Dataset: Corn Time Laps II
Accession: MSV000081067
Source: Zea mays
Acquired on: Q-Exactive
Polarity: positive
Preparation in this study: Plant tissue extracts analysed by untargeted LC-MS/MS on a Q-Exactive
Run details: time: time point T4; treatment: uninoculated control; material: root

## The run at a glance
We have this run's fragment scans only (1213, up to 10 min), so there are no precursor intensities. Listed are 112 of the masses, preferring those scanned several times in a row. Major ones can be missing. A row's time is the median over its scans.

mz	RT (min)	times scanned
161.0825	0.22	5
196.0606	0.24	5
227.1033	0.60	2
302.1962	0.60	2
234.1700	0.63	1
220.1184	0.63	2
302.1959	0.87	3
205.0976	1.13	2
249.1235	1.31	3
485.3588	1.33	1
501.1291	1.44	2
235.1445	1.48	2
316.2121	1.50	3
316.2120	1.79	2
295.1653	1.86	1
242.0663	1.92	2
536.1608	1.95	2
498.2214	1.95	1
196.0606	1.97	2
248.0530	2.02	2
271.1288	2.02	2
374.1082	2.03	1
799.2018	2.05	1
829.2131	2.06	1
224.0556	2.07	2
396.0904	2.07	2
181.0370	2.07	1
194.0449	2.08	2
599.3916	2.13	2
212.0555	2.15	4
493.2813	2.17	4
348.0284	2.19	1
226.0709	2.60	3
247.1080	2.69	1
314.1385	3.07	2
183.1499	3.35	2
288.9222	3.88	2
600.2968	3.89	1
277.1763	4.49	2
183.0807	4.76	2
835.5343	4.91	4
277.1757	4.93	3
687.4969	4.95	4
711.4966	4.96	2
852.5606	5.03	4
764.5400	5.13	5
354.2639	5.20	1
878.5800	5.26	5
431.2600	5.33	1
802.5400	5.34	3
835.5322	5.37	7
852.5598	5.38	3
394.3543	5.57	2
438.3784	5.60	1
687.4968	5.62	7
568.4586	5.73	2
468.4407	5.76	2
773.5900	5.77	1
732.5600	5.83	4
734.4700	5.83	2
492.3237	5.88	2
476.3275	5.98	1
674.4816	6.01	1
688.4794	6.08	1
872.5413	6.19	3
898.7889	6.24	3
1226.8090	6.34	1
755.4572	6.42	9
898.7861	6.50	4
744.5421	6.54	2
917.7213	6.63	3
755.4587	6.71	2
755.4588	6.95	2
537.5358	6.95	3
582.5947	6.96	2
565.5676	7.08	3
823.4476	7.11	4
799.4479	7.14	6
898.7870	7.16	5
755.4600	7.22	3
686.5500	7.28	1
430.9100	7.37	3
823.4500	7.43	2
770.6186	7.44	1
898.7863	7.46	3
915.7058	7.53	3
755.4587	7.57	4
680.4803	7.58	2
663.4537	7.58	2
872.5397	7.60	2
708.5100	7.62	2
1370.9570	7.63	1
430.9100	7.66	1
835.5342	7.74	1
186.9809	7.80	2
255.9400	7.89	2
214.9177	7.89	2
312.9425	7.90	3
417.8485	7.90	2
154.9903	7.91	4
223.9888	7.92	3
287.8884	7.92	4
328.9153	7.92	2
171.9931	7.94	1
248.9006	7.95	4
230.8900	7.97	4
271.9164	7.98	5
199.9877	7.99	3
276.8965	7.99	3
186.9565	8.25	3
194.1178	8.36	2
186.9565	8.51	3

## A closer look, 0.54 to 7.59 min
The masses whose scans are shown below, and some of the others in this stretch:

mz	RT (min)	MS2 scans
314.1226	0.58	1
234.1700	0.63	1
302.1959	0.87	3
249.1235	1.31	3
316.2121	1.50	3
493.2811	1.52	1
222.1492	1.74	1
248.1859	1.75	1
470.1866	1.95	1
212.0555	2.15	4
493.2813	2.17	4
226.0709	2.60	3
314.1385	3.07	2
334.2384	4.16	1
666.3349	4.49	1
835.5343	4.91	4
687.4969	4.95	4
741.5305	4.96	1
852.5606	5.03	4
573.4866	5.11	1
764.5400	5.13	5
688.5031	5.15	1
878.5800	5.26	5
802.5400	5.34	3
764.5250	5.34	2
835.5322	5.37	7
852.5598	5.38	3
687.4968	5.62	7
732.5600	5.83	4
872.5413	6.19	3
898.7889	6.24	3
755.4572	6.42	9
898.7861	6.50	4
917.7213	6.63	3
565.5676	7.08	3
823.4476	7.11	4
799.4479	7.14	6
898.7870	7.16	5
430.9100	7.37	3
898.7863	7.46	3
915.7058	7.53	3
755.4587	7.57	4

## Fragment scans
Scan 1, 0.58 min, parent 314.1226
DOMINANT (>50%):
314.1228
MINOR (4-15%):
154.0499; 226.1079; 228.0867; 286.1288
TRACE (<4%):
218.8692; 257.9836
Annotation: Precursor loses CO to 286.1288. Low-mass fragments fit 154.0499 C7H8NO3+. Candidate ion formulas, none certain: C14H20NO7+, score 0.30.

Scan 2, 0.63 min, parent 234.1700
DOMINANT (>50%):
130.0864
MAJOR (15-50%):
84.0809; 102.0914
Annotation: The ion is C11H24NO4+. Class: Carboxylic acids and derivatives.
Peak formulas, by exact mass:
  130.0864 C6H12NO2+
  102.0914 C5H12NO+
  84.0809 C5H10N+

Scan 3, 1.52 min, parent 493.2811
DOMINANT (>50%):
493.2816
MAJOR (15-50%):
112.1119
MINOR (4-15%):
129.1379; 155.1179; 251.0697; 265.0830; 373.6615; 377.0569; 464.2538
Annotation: C28H37N4O4+; most likely C28H36N4O4 as [M+H]+. No structure assigned.
Peak formulas, by exact mass:
  493.2816 precursor
  464.2538 C27H34N3O4+
  251.0697 C16H11O3+
  155.1179 C8H15N2O+
  129.1379 C7H17N2+
  112.1119 C7H14N+
Chance of each structure for C28H36N4O4 [M+H]+:
  O=C1C2c3cc(ccc3OC2c2ccc(O)cc2)C2CC(O)=NCCCN1CCCCNCCCN2: 0.28
  O=C1CC2NCCCNCCCCN(CCCN1)C(=O)C=Cc1ccc(O)c(c1)Oc1ccc2cc1: 0.07
  O=C1CC2NCCCNCCCCN(CCCN1)C(=O)C1c3c(cccc32)OC1c1ccc(O)cc1: 0.05
  none of these: 0.60

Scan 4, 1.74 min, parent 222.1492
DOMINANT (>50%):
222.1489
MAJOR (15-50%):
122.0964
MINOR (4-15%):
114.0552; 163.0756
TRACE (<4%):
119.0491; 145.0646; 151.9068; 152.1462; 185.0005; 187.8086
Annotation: Tentative composition C13H20NO2+.
Peak formulas, by exact mass:
  222.1489 precursor
  163.0756 C10H11O2+
  145.0646 C10H9O+
  122.0964 C8H12N+
  119.0491 C8H7O+
  114.0552 C5H8NO2+

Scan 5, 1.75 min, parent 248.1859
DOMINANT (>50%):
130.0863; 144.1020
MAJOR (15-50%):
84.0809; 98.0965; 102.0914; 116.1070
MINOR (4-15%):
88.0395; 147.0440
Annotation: The ion is C12H26NO4+.
Peak formulas, by exact mass:
  144.1020 C7H14NO2+
  130.0863 C6H12NO2+
  116.1070 C6H14NO+
  102.0914 C5H12NO+
  98.0965 C6H12N+
  88.0395 C3H6NO2+
  84.0809 C5H10N+

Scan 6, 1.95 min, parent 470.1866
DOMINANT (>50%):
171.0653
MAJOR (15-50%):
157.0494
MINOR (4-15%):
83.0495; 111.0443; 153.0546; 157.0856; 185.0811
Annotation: C18H32NO13+; most likely C18H28O13 as [M+NH4]+. No structure assigned.
Peak formulas, by exact mass:
  185.0811 C9H13O4+
  171.0653 C8H11O4+
  157.0856 C8H13O3+
  157.0494 C7H9O4+
  153.0546 C8H9O3+
  111.0443 C6H7O2+
  83.0495 C5H7O+

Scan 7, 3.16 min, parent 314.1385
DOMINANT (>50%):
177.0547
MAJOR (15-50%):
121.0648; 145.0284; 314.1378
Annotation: The ion is C18H20NO4+. Class: Phenols.
Peak formulas, by exact mass:
  314.1378 precursor
  177.0547 C10H9O3+
  145.0284 C9H5O2+
  121.0648 C8H9O+

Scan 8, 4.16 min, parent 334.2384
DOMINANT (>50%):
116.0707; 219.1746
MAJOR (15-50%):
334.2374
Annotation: The ion is C20H32NO3+.
Peak formulas, by exact mass:
  334.2374 precursor
  219.1746 C15H23O+
  116.0707 C5H10NO2+

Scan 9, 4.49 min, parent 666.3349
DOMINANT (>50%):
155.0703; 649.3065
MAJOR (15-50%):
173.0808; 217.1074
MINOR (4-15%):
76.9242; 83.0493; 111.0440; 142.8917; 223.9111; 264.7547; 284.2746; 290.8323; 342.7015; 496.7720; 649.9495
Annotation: C30H52NO15+; most likely C30H48O15 as [M+NH4]+. No structure assigned. Class: Carboxylic acids and derivatives.
Peak formulas, by exact mass:
  649.3065 C30H49O15+
  217.1074 C10H17O5+
  173.0808 C8H13O4+
  155.0703 C8H11O3+
  111.0440 C6H7O2+
  83.0493 C5H7O+
Chance of each structure for C30H48O15 [M+NH4]+:
  O=C1CCCCC(=O)OCCOCCOC(=O)CCCCC(=O)OCCOCCOC(=O)CCCCC(=O)OCCOCCO1 (in silico): 0.21
  none of these: 0.79

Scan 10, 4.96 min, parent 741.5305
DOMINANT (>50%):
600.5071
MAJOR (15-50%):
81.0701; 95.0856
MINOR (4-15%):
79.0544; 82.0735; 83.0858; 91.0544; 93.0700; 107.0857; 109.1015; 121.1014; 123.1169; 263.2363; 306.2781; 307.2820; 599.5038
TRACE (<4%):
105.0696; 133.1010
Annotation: The ion is C41H75NO8P+. The selected precursor is its M+1 isotope peak.

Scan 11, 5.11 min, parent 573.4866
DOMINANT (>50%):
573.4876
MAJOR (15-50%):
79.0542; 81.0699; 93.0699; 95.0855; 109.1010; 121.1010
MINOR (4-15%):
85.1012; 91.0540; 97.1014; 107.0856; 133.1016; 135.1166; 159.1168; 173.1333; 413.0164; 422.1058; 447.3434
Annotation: Candidate ion formulas, none certain: C37H65O4+, score 0.71; C32H65N2O6+, score 0.09. Assuming C37H65O4+: peaks explained: 173.1333 C13H17+, 159.1168 C12H15+, 135.1166 C10H15+, 133.1016 C10H13+, 121.1010 C9H13+, 109.1010 C8H13+, 107.0856 C8H11+, 97.1014 C7H13+, 95.0855 C7H11+, 93.0699 C7H9+, 91.0540 C7H7+, 85.1012 C6H13+, 81.0699 C6H9+, 79.0542 C6H7+.

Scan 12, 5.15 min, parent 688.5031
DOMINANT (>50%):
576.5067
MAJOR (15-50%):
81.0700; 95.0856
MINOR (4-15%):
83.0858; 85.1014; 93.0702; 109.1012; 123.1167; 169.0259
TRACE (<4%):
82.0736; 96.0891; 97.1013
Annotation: Tentative composition C38H72O8P+. The selected precursor is its M+1 isotope peak.

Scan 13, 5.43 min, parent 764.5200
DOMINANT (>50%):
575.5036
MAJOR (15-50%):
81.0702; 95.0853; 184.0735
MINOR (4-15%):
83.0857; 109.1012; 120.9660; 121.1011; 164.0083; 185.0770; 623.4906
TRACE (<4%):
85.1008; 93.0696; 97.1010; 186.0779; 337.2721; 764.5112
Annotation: A weak lead: PE 38:6, C43H74NO8P, [M+H]+.
Peak formulas, by exact mass:
  575.5036 C37H67O4+
  184.0735 C5H15NO4P+
  121.1011 C9H13+
  109.1012 C8H13+
  95.0853 C7H11+
  83.0857 C6H11+
  81.0702 C6H9+

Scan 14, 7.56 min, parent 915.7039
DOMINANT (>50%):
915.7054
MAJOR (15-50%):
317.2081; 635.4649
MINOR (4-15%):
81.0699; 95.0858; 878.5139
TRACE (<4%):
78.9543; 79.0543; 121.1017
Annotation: Tentative composition C57H96NaO7+.
Peak formulas, by exact mass:
  915.7054 precursor
  317.2081 C18H30NaO3+
  121.1017 C9H13+
  95.0858 C7H11+
  81.0699 C6H9+
  79.0543 C6H7+

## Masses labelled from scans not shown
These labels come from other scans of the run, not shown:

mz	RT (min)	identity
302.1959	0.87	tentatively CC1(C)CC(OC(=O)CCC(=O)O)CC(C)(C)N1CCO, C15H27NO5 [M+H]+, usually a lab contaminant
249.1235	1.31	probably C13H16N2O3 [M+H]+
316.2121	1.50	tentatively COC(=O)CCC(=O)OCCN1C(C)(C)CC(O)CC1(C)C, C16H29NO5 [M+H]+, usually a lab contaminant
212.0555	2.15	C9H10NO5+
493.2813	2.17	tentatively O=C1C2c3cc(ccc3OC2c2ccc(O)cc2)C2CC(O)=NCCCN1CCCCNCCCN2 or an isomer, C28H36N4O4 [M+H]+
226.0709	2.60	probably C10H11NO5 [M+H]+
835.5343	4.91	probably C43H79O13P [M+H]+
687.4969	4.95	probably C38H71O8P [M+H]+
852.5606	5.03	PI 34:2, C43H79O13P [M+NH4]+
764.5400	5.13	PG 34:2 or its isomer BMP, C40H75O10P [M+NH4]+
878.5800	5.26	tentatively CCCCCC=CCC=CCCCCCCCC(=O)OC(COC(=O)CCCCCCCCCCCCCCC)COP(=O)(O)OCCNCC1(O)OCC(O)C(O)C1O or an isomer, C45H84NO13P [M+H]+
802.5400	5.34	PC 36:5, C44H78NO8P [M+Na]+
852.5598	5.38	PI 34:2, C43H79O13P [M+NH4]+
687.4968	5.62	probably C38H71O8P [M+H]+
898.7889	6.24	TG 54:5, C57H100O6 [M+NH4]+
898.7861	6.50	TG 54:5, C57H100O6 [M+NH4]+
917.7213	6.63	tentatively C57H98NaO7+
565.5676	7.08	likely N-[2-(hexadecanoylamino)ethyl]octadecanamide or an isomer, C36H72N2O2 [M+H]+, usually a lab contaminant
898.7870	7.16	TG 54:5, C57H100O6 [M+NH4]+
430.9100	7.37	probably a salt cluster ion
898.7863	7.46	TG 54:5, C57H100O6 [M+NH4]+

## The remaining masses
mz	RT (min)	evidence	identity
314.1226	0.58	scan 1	unknown
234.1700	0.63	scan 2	C11H24NO4+
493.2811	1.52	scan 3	probably C28H36N4O4 [M+H]+
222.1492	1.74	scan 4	tentatively C13H20NO2+
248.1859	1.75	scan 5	C12H26NO4+
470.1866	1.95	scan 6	probably C18H28O13 [M+NH4]+
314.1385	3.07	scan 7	C18H20NO4+
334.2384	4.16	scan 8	C20H32NO3+
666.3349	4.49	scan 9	probably C30H48O15 [M+NH4]+
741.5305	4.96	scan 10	perhaps an isotope peak of C41H75NO8P+
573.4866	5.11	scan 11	unknown
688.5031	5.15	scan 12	perhaps an isotope peak of C38H72O8P+
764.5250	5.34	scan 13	tentatively PE 38:6, C43H74NO8P [M+H]+
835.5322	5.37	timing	probably [M+H]+ of the molecule that gives 852.5598 (PI 34:2)
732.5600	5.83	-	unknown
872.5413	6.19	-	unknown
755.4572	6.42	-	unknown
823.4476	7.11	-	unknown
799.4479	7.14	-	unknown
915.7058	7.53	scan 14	tentatively C57H96NaO7+
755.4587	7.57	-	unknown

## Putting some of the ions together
- At 5.38 min, 2 masses probably come from one molecule, PI 34:2 (C43H79O13P): 852.5598 [M+NH4]+ and 835.5322 [M+H]+.